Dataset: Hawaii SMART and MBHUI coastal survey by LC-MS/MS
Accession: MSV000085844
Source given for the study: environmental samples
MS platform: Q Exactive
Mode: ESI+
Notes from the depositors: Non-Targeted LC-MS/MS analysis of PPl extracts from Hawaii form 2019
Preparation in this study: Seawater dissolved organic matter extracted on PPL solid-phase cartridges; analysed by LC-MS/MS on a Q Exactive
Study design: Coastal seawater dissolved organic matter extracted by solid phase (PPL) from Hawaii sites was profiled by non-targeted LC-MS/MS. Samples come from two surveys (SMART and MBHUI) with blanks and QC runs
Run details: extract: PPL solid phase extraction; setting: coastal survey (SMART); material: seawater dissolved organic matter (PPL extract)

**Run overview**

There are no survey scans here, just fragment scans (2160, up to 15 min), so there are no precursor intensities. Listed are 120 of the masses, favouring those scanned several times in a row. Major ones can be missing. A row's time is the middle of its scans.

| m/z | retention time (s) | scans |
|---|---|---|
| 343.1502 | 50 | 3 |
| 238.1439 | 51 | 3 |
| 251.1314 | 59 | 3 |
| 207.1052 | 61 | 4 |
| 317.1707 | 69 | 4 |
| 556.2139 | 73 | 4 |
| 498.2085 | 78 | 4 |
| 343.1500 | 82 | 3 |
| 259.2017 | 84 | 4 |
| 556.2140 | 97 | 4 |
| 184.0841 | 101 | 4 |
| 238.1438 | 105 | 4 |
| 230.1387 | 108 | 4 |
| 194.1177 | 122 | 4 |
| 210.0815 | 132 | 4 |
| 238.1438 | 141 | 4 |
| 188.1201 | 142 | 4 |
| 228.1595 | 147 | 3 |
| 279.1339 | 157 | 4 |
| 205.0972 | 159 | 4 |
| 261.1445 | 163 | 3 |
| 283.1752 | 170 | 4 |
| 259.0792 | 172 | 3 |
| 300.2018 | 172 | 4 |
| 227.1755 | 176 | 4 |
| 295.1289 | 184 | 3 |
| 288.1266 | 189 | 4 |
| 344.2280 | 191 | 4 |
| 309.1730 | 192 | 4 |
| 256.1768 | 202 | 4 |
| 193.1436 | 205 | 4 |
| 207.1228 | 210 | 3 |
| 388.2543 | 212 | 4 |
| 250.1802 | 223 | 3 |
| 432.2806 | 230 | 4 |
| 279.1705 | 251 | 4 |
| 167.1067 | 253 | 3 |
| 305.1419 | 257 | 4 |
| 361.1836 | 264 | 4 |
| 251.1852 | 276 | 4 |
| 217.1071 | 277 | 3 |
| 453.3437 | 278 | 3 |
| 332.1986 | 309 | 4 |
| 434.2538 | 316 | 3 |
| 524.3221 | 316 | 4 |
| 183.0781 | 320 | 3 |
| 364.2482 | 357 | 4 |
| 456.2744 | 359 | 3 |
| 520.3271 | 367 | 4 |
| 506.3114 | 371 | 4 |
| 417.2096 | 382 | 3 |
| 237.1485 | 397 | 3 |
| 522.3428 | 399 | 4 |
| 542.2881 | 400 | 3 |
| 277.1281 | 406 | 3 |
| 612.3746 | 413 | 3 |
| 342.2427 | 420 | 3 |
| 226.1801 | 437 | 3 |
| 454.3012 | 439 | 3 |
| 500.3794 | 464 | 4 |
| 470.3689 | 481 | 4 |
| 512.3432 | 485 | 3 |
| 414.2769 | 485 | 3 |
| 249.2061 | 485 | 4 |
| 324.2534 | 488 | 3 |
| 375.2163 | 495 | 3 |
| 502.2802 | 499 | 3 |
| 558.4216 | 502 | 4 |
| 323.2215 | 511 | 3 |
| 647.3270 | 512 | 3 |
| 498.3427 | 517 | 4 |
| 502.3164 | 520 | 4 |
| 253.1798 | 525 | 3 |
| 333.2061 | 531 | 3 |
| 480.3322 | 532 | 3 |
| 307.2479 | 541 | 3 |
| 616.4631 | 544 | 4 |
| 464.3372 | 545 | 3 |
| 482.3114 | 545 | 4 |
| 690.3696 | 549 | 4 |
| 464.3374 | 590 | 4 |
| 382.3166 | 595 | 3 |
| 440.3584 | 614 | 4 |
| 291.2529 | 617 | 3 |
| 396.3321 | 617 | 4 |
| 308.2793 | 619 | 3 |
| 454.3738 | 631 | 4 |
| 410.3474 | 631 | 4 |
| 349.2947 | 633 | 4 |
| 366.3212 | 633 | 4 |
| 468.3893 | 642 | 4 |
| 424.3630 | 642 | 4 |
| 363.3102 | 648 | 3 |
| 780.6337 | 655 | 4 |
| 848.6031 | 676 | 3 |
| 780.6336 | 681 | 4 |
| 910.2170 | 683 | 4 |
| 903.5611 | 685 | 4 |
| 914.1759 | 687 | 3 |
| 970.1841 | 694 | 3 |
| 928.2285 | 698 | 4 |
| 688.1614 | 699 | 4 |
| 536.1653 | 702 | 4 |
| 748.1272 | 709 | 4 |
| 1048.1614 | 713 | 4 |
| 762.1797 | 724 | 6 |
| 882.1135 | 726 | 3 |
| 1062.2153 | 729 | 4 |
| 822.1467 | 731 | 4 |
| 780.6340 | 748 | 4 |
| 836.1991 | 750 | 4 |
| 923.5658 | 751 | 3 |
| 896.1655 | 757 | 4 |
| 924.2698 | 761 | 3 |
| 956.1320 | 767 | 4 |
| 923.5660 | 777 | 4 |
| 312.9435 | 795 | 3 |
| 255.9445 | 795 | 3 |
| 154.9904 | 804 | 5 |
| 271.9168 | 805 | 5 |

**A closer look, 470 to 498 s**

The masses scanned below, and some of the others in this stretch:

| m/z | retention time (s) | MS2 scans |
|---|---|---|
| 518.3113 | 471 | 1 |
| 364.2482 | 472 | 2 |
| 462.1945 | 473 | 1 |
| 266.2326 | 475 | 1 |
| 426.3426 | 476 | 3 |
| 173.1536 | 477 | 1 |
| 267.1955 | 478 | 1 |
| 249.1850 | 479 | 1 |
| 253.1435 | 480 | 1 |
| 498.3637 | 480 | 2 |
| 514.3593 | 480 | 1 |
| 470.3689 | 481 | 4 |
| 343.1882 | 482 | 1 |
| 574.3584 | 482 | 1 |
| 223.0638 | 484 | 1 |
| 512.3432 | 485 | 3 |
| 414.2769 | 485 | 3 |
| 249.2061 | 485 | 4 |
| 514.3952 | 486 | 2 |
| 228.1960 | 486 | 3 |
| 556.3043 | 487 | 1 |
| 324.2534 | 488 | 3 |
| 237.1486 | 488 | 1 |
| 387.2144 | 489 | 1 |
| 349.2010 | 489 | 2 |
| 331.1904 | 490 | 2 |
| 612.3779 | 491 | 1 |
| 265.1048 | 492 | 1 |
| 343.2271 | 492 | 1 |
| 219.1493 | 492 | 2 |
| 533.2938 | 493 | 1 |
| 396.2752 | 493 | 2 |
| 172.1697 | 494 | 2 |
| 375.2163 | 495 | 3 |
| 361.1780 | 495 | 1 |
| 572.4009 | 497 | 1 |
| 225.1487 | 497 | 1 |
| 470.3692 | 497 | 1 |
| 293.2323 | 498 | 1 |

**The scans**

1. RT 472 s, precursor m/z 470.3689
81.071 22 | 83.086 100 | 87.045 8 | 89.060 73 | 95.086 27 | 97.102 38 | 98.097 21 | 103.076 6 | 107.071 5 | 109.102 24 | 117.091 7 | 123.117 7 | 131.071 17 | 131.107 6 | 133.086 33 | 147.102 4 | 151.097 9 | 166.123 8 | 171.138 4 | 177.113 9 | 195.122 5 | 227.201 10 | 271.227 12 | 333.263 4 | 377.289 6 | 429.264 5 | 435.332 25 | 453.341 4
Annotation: Tentative composition C23H52NO8+.
Peak assignments:
m/z 435.332 C23H47O7+ (H2O + NH3 lost)
m/z 227.201 C14H27O2+
m/z 195.122 C8H19O5+
m/z 177.113 C8H17O4+
m/z 166.123 C10H16NO+
m/z 151.097 C6H15O4+
m/z 133.086 C6H13O3+
m/z 131.107 C7H15O2+
m/z 131.071 C6H11O3+
m/z 123.117 C9H15+
m/z 117.091 C6H13O2+
m/z 109.102 C8H13+
m/z 107.071 C4H11O3+
m/z 103.076 C5H11O2+
m/z 97.102 C7H13+
m/z 95.086 C7H11+
m/z 89.060 C4H9O2+
m/z 87.045 C4H7O2+
m/z 83.086 C6H11+
m/z 81.071 C6H9+

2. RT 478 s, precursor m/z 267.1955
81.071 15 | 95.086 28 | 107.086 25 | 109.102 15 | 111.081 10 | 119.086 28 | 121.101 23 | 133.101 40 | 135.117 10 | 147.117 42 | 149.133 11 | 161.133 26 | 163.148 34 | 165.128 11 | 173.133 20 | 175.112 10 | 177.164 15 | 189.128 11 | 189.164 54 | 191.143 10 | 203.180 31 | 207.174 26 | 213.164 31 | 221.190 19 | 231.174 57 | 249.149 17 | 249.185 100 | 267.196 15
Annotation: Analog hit: 12,15-dihydroxy-7-methyl-8-oxabicyclo[11.3.0]hexadeca-2,10-dien-9-one | CC1CCCC=CC2CC(O)CC2C(O)C=CC(=O)O1 | [M+H-H2O]+ | delta +4.0313 | +H4. 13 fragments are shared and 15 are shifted. Ion formula C16H27O3+. The link is tentative.
Peak assignments:
m/z 267.196 C16H27O3+ precursor
m/z 249.185 C16H25O2+ (H2O lost)
m/z 231.174 C16H23O+ (2 H2O lost)
m/z 221.190 C15H25O+ (CH2O2 lost)
m/z 213.164 C16H21+ (3 H2O lost)
m/z 207.174 C14H23O+ (C2H4O2 lost)
m/z 203.180 C15H23+ (CH2O2 + H2O lost)
m/z 189.164 C14H21+ (C2H6O3 lost)
m/z 177.164 C13H21+ (C3H6O3 lost)
m/z 173.133 C13H17+
m/z 163.148 C12H19+
m/z 161.133 C12H17+
m/z 149.133 C11H17+
m/z 147.117 C11H15+
m/z 135.117 C10H15+
m/z 133.101 C10H13+
m/z 121.101 C9H13+
m/z 119.086 C9H11+
m/z 111.081 C7H11O+
m/z 109.102 C8H13+
m/z 107.086 C8H11+
m/z 95.086 C7H11+
m/z 81.071 C6H9+

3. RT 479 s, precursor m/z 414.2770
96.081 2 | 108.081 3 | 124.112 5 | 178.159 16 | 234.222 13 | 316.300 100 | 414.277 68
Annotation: Tentative composition C22H41NO4P+.
Peak assignments:
m/z 414.277 C22H41NO4P+ precursor
m/z 316.300 C22H38N+ (H3PO4 lost)
m/z 234.222 C16H28N+
m/z 178.159 C12H20N+
m/z 124.112 C8H14N+

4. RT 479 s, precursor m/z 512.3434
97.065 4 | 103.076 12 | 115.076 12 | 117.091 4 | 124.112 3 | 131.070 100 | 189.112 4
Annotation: Tentative composition C24H50NO10+.
Peak assignments:
m/z 131.070 C6H11O3+
m/z 117.091 C6H13O2+
m/z 115.076 C6H11O2+
m/z 103.076 C5H11O2+

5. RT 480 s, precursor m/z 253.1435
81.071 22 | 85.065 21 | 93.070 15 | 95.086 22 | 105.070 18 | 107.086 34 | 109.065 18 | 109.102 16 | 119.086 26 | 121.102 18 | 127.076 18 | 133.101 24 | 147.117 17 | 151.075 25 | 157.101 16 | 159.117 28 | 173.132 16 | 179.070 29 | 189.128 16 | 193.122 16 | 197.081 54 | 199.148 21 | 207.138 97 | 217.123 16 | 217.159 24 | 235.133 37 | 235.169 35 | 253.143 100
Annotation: C14H21O4+; most likely C14H20O4 as [M+H]+. No structure assigned.
Peak assignments:
m/z 253.143 C14H21O4+ precursor
m/z 235.133 C14H19O3+ (H2O lost)
m/z 217.123 C14H17O2+ (2 H2O lost)
m/z 207.138 C13H19O2+ (CH2O2 lost)
m/z 197.081 C10H13O4+ (C4H8 lost)
m/z 193.122 C12H17O2+ (C2H4O2 lost)
m/z 189.128 C13H17O+ (CH2O2 + H2O lost)
m/z 179.070 C10H11O3+ (C4H10O lost)
m/z 173.132 C13H17+ (CH4O4 lost)
m/z 159.117 C12H15+ (C2H6O4 lost)
m/z 157.101 C12H13+
m/z 151.075 C9H11O2+
m/z 147.117 C11H15+
m/z 133.101 C10H13+
m/z 127.076 C7H11O2+
m/z 121.102 C9H13+
m/z 119.086 C9H11+
m/z 109.102 C8H13+
m/z 109.065 C7H9O+
m/z 107.086 C8H11+
m/z 105.070 C8H9+
m/z 95.086 C7H11+
m/z 93.070 C7H9+
m/z 85.065 C5H9O+
m/z 81.071 C6H9+

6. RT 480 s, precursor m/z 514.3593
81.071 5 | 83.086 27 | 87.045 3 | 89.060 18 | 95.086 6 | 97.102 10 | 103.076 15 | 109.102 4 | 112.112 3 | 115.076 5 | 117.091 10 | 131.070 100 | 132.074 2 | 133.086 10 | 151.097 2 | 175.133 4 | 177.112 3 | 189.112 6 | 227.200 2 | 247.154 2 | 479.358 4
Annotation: C24H52NO10+; most likely C24H48O10 as [M+NH4]+. No structure assigned. This scan alone may not settle the call.
Peak assignments:
m/z 189.112 C9H17O4+
m/z 175.133 C9H19O3+
m/z 133.086 C6H13O3+
m/z 131.070 C6H11O3+
m/z 117.091 C6H13O2+
m/z 115.076 C6H11O2+
m/z 109.102 C8H13+
m/z 103.076 C5H11O2+
m/z 97.102 C7H13+
m/z 95.086 C7H11+
m/z 89.060 C4H9O2+
m/z 83.086 C6H11+
m/z 81.071 C6H9+

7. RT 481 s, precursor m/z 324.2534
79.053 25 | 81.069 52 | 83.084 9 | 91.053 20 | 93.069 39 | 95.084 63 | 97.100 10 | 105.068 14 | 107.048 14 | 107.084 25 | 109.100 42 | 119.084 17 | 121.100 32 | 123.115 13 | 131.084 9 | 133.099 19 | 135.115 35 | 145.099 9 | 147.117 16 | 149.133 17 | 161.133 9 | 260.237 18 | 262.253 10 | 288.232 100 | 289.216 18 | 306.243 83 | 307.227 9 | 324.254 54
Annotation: Mass differences fit H2O to 306.243, H2O + NH3 to 289.216, 2 H2O to 288.232, CH2O2 + H2O to 260.237. Small ions: 161.133 C12H17+, 149.133 C11H17+, 147.117 C11H15+. No formula scored well. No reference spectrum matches.

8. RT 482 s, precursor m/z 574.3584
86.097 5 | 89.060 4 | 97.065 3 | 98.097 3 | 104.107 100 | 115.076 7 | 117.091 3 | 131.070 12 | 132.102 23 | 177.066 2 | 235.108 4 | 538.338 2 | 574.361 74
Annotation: Best formula C29H51NO10 as [M+H]+; not identified further.
Peak assignments:
m/z 574.361 C29H52NO10+ precursor
m/z 132.102 C6H14NO2+
m/z 131.070 C6H11O3+
m/z 115.076 C6H11O2+
m/z 104.107 C5H14NO+
m/z 86.097 C5H12N+

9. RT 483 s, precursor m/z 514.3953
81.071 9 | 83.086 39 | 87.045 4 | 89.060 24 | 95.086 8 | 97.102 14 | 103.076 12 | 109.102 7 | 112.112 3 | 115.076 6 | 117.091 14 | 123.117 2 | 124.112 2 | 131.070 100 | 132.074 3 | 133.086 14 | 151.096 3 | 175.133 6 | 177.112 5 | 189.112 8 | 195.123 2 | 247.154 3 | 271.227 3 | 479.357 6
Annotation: C25H56NO9+; most likely C25H52O9 as [M+NH4]+. No structure assigned.
Peak assignments:
m/z 189.112 C9H17O4+
m/z 177.112 C8H17O4+
m/z 175.133 C9H19O3+
m/z 133.086 C6H13O3+
m/z 131.070 C6H11O3+
m/z 117.091 C6H13O2+
m/z 115.076 C6H11O2+
m/z 109.102 C8H13+
m/z 103.076 C5H11O2+
m/z 97.102 C7H13+
m/z 95.086 C7H11+
m/z 89.060 C4H9O2+
m/z 83.086 C6H11+
m/z 81.071 C6H9+

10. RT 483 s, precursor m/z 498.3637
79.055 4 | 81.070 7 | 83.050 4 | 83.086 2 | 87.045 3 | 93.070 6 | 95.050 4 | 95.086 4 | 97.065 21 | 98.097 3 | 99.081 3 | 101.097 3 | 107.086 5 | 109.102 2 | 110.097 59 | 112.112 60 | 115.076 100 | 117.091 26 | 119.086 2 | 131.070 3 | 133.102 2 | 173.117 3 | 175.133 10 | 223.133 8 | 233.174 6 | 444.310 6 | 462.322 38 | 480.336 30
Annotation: Tentative composition C24H52NO9+. This scan alone may not settle the call.
Peak assignments:
m/z 233.174 C12H25O4+
m/z 223.133 C13H19O3+
m/z 175.133 C9H19O3+
m/z 117.091 C6H13O2+
m/z 115.076 C6H11O2+
m/z 107.086 C8H11+
m/z 97.065 C6H9O+
m/z 95.086 C7H11+
m/z 95.050 C6H7O+
m/z 93.070 C7H9+
m/z 83.050 C5H7O+
m/z 81.070 C6H9+

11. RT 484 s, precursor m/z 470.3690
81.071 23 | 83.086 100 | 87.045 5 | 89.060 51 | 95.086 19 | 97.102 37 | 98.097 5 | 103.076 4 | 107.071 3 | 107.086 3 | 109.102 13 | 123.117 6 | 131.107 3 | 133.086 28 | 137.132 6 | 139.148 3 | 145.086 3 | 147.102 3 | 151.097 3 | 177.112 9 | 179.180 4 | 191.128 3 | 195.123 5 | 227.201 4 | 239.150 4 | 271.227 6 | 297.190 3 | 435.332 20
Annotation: C23H52NO8+; most likely C23H48O8 as [M+NH4]+. No structure assigned.
Peak assignments:
m/z 435.332 C23H47O7+ (H2O + NH3 lost)
m/z 227.201 C14H27O2+
m/z 195.123 C8H19O5+
m/z 179.180 C13H23+
m/z 177.112 C8H17O4+
m/z 137.132 C10H17+
m/z 133.086 C6H13O3+
m/z 123.117 C9H15+
m/z 109.102 C8H13+
m/z 97.102 C7H13+
m/z 95.086 C7H11+
m/z 89.060 C4H9O2+
m/z 87.045 C4H7O2+
m/z 83.086 C6H11+
m/z 81.071 C6H9+

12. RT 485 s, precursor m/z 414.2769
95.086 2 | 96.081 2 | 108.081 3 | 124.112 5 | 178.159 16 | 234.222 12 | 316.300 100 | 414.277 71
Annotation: Tentative composition C22H41NO4P+.
Peak assignments:
m/z 414.277 C22H41NO4P+ precursor
m/z 316.300 C22H38N+ (H3PO4 lost)
m/z 234.222 C16H28N+
m/z 178.159 C12H20N+
m/z 124.112 C8H14N+

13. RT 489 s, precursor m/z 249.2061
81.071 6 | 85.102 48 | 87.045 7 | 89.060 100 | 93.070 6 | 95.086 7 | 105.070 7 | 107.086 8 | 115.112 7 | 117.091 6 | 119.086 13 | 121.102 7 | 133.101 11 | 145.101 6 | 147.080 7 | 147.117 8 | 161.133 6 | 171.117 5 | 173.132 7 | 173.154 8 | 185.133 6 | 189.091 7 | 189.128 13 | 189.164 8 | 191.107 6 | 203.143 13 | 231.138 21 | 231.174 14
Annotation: C13H29O4+; most likely C13H28O4 as [M+H]+. No structure assigned.
Peak assignments:
m/z 173.154 C10H21O2+ (C3H8O2 lost)
m/z 161.133 C12H17+
m/z 147.117 C11H15+
m/z 133.101 C10H13+
m/z 121.102 C9H13+
m/z 119.086 C9H11+
m/z 117.091 C6H13O2+
m/z 115.112 C7H15O+
m/z 107.086 C8H11+
m/z 105.070 C8H9+
m/z 95.086 C7H11+
m/z 93.070 C7H9+
m/z 89.060 C4H9O2+
m/z 87.045 C4H7O2+
m/z 85.102 C6H13+
m/z 81.071 C6H9+

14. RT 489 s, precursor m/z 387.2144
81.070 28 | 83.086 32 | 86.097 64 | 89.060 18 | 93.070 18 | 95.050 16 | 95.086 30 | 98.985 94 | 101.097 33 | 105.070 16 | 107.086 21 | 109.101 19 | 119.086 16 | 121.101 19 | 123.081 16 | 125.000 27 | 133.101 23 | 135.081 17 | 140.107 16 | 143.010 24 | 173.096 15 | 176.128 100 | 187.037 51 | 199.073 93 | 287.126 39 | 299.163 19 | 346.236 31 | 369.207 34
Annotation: Small ions: 140.107 C8H14NO+, 135.081 C9H11O+, 133.101 C10H13+, 123.081 C8H11O+, 121.101 C9H13+, 119.086 C9H11+, 109.101 C8H13+, 107.086 C8H11+, 105.070 C8H9+, 101.097 C6H13O+, 95.086 C7H11+, 95.050 C6H7O+, 93.070 C7H9+, 89.060 C4H9O2+, 86.097 C5H12N+, 83.086 C6H11+, 81.070 C6H9+. Possible markers: 89.060 (polyethylene glycol unit), 86.097 (leucine or isoleucine immonium). No formula scored well. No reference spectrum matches.

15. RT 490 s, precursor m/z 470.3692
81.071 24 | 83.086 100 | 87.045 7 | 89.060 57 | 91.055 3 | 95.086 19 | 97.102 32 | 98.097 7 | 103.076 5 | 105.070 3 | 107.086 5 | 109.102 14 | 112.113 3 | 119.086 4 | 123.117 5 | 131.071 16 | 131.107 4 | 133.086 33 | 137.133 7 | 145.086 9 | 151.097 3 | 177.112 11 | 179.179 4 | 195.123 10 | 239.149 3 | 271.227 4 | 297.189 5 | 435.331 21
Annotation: C23H52NO8+; most likely C23H48O8 as [M+NH4]+. No structure assigned.
Peak assignments:
m/z 435.331 C23H47O7+ (H2O + NH3 lost)
m/z 195.123 C8H19O5+
m/z 179.179 C13H23+
m/z 177.112 C8H17O4+
m/z 145.086 C7H13O3+
m/z 137.133 C10H17+
m/z 133.086 C6H13O3+
m/z 131.107 C7H15O2+
m/z 131.071 C6H11O3+
m/z 123.117 C9H15+
m/z 109.102 C8H13+
m/z 107.086 C8H11+
m/z 103.076 C5H11O2+
m/z 97.102 C7H13+
m/z 95.086 C7H11+
m/z 89.060 C4H9O2+
m/z 87.045 C4H7O2+
m/z 83.086 C6H11+
m/z 81.071 C6H9+

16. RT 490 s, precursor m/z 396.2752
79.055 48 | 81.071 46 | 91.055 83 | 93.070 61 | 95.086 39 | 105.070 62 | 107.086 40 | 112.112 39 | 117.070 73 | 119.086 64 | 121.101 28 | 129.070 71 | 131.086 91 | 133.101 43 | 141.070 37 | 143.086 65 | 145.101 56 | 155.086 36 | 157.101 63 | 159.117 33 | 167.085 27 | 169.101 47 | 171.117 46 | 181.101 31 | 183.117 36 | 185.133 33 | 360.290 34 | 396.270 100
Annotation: Tentative formulas, best first: C22H38NO5+ 0.75. If C22H38NO5+: assigned ions: 185.133 C14H17+, 183.117 C14H15+, 181.101 C14H13+, 171.117 C13H15+, 169.101 C13H13+, 167.085 C13H11+, 159.117 C12H15+, 157.101 C12H13+, 155.086 C12H11+, 145.101 C11H13+, 143.086 C11H11+, 141.070 C11H9+, 133.101 C10H13+, 131.086 C10H11+, 129.070 C10H9+, 121.101 C9H13+, 119.086 C9H11+, 117.070 C9H9+, 107.086 C8H11+, 105.070 C8H9+, 95.086 C7H11+, 93.070 C7H9+, 91.055 C7H7+, 81.071 C6H9+, 79.055 C6H7+. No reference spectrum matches.

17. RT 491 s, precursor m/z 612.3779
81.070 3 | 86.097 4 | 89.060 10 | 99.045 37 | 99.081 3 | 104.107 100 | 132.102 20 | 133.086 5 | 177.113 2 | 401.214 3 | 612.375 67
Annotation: Small ions: 133.086 C6H13O3+, 132.102 C6H14NO2+, 104.107 C5H14NO+, 99.045 C5H7O2+, 89.060 C4H9O2+. Possible markers: 104.107 (choline). No formula scored well. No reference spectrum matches.

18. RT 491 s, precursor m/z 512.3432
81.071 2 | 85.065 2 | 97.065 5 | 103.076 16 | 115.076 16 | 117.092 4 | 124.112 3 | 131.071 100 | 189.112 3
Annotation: Tentative composition C24H50NO10+.
Peak assignments:
m/z 131.071 C6H11O3+
m/z 117.092 C6H13O2+
m/z 115.076 C6H11O2+
m/z 103.076 C5H11O2+
m/z 97.065 C6H9O+

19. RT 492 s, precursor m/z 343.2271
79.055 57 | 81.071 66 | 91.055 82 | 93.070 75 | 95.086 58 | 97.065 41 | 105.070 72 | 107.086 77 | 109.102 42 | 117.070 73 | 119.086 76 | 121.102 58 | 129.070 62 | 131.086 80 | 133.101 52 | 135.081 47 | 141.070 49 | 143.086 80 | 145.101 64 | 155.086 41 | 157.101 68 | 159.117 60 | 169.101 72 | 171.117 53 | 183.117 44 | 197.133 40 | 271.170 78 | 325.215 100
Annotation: C22H31O3+; most likely C22H30O3 as [M+H]+. No structure assigned.
Structure candidates, most likely first:
Iloprost, CC#CCC(C)C(O)C=CC1C(O)CC2CC(=CCCCC(=O)O)CC21 as [M+H-H2O]+ (11%)
CC12CCC3C(CC(O)C45CC4CCC35C)C1CCC21C=CC(=O)O1 as [M+H]+ (4%)
CCC=CCC1OC1=CC=CCC=CCC=CCC=CCCC(=O)O as [M+H]+ (3%)
none of these (82%)
Peak assignments:
m/z 271.170 C18H23O2+ (C4H8O lost)
m/z 197.133 C15H17+
m/z 183.117 C14H15+
m/z 171.117 C13H15+
m/z 169.101 C13H13+
m/z 159.117 C12H15+
m/z 157.101 C12H13+
m/z 155.086 C12H11+
m/z 145.101 C11H13+
m/z 143.086 C11H11+
m/z 141.070 C11H9+
m/z 135.081 C9H11O+
m/z 133.101 C10H13+
m/z 131.086 C10H11+
m/z 129.070 C10H9+
m/z 121.102 C9H13+
m/z 119.086 C9H11+
m/z 117.070 C9H9+
m/z 109.102 C8H13+
m/z 107.086 C8H11+
m/z 105.070 C8H9+
m/z 97.065 C6H9O+
m/z 95.086 C7H11+
m/z 93.070 C7H9+
m/z 91.055 C7H7+
m/z 81.071 C6H9+
m/z 79.055 C6H7+

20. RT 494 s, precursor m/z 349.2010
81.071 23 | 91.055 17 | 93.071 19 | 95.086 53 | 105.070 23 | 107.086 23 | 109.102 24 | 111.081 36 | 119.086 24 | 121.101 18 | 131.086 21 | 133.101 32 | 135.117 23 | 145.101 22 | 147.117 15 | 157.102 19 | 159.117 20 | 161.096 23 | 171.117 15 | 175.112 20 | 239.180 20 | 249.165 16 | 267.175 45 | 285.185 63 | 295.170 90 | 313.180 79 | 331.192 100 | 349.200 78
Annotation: C20H29O5+; most likely C20H28O5 as [M+H]+. No structure assigned.
Peak assignments:
m/z 349.200 C20H29O5+ precursor
m/z 331.192 C20H27O4+ (H2O lost)
m/z 313.180 C20H25O3+ (2 H2O lost)
m/z 295.170 C20H23O2+ (3 H2O lost)
m/z 285.185 C19H25O2+ (CH2O2 + H2O lost)
m/z 267.175 C19H23O+
m/z 249.165 C19H21+
m/z 239.180 C18H23+
m/z 175.112 C12H15O+
m/z 171.117 C13H15+
m/z 161.096 C11H13O+
m/z 159.117 C12H15+
m/z 157.102 C12H13+
m/z 147.117 C11H15+
m/z 145.101 C11H13+
m/z 135.117 C10H15+
m/z 133.101 C10H13+
m/z 131.086 C10H11+
m/z 121.101 C9H13+
m/z 119.086 C9H11+
m/z 111.081 C7H11O+
m/z 109.102 C8H13+
m/z 107.086 C8H11+
m/z 105.070 C8H9+
m/z 95.086 C7H11+
m/z 93.071 C7H9+
m/z 91.055 C7H7+
m/z 81.071 C6H9+

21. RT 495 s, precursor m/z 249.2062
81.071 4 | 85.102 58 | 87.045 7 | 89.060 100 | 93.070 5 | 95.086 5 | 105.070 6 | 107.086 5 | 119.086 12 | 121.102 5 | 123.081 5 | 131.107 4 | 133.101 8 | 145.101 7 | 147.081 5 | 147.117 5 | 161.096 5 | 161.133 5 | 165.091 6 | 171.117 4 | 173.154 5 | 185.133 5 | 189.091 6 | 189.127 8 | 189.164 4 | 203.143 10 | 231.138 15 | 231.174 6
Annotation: C13H29O4+; most likely C13H28O4 as [M+H]+. No structure assigned.
Peak assignments:
m/z 173.154 C10H21O2+ (C3H8O2 lost)
m/z 161.133 C12H17+
m/z 147.117 C11H15+
m/z 133.101 C10H13+
m/z 131.107 C7H15O2+
m/z 123.081 C8H11O+
m/z 121.102 C9H13+
m/z 119.086 C9H11+
m/z 107.086 C8H11+
m/z 105.070 C8H9+
m/z 95.086 C7H11+
m/z 93.070 C7H9+
m/z 89.060 C4H9O2+
m/z 87.045 C4H7O2+
m/z 85.102 C6H13+
m/z 81.071 C6H9+

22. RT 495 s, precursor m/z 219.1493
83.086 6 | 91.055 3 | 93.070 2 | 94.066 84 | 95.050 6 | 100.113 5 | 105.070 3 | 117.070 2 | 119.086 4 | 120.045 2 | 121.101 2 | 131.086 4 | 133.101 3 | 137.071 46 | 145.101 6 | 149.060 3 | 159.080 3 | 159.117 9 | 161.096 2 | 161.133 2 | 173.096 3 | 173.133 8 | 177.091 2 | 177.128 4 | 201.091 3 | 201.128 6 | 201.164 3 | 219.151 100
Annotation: Likely 1-cyclohexyl-3-phenylurea, O=C(Nc1ccccc1)NC1CCCCC1 (C13H18N2O, [M+H]+). Likely class: Benzene and substituted derivatives.
Structure candidates for C13H18N2O [M+H]+, most likely first:
1-cyclohexyl-3-phenylurea, O=C(Nc1ccccc1)NC1CCCCC1 (77%)
none of these (23%)
Peak assignments:
m/z 219.151 C13H19N2O+ precursor
m/z 177.128 C12H17O+ (CH2N2 lost)
m/z 159.117 C12H15+ (CH4N2O lost)
m/z 145.101 C11H13+ (C2H6N2O lost)
m/z 137.071 C7H9N2O+ (C6H10 lost)
m/z 131.086 C10H11+ (C3H8N2O lost)
m/z 119.086 C9H11+
m/z 100.113 C6H14N+
m/z 95.050 C6H7O+
m/z 94.066 C6H8N+
m/z 83.086 C6H11+

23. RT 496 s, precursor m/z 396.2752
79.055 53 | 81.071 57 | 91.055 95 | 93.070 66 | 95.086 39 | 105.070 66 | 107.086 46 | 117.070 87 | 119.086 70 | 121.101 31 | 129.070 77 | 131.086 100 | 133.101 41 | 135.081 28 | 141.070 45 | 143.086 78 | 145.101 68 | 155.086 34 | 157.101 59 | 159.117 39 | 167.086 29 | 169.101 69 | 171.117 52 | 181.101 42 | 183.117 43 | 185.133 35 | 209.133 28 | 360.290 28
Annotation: Tentative formulas, best first: C22H38NO5+ 0.73. If C22H38NO5+: assigned ions: 209.133 C16H17+, 185.133 C14H17+, 183.117 C14H15+, 181.101 C14H13+, 171.117 C13H15+, 169.101 C13H13+, 167.086 C13H11+, 159.117 C12H15+, 157.101 C12H13+, 155.086 C12H11+, 145.101 C11H13+, 143.086 C11H11+, 141.070 C11H9+, 135.081 C9H11O+, 133.101 C10H13+, 131.086 C10H11+, 129.070 C10H9+, 121.101 C9H13+, 119.086 C9H11+, 117.070 C9H9+, 107.086 C8H11+, 105.070 C8H9+, 95.086 C7H11+, 93.070 C7H9+, 91.055 C7H7+, 81.071 C6H9+, 79.055 C6H7+. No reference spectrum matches.

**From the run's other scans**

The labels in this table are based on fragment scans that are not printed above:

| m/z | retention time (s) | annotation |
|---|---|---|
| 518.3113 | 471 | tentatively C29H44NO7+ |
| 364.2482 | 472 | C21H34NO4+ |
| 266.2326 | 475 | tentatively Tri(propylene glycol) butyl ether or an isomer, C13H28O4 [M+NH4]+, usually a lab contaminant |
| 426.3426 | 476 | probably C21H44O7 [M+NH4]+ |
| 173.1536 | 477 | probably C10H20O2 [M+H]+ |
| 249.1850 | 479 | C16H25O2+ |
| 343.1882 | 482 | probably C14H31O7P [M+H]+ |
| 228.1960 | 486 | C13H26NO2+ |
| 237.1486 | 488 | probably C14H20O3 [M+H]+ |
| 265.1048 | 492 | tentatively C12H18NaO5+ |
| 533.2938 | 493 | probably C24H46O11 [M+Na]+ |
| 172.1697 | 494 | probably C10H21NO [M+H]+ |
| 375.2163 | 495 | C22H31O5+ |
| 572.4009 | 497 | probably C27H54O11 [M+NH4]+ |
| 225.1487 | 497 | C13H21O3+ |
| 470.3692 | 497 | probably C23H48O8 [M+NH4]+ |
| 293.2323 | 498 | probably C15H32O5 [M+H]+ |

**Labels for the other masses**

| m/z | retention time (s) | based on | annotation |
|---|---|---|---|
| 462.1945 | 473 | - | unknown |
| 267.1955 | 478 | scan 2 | C16H27O3+ |
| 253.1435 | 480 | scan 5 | probably C14H20O4 [M+H]+ |
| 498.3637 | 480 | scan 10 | tentatively C24H52NO9+ |
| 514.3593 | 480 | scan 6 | probably C24H48O10 [M+NH4]+ |
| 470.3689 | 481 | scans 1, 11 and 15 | probably C23H48O8 [M+NH4]+ |
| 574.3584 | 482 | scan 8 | probably C29H51NO10 [M+H]+ |
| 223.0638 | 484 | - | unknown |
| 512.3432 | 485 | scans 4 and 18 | tentatively C24H50NO10+ |
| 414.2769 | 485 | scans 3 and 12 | tentatively C22H41NO4P+ |
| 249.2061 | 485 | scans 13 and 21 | probably C13H28O4 [M+H]+ |
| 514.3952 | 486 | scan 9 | probably C25H52O9 [M+NH4]+ |
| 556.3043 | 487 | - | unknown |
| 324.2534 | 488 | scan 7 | unknown |
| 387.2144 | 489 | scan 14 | unknown |
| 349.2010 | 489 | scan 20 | probably C20H28O5 [M+H]+ |
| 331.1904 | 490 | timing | probably [M+H-H2O]+ of the molecule that gives 349.2010 (C20H28O5) |
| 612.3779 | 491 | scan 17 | unknown |
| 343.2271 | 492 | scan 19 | probably C22H30O3 [M+H]+ |
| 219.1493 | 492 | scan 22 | likely 1-cyclohexyl-3-phenylurea, C13H18N2O [M+H]+ |
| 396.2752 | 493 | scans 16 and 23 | unknown |
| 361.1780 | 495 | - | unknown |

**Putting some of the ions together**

- At 489 s, 2 masses probably come from one molecule, C20H28O5: 349.2010 [M+H]+ and 331.1904 [M+H-H2O]+.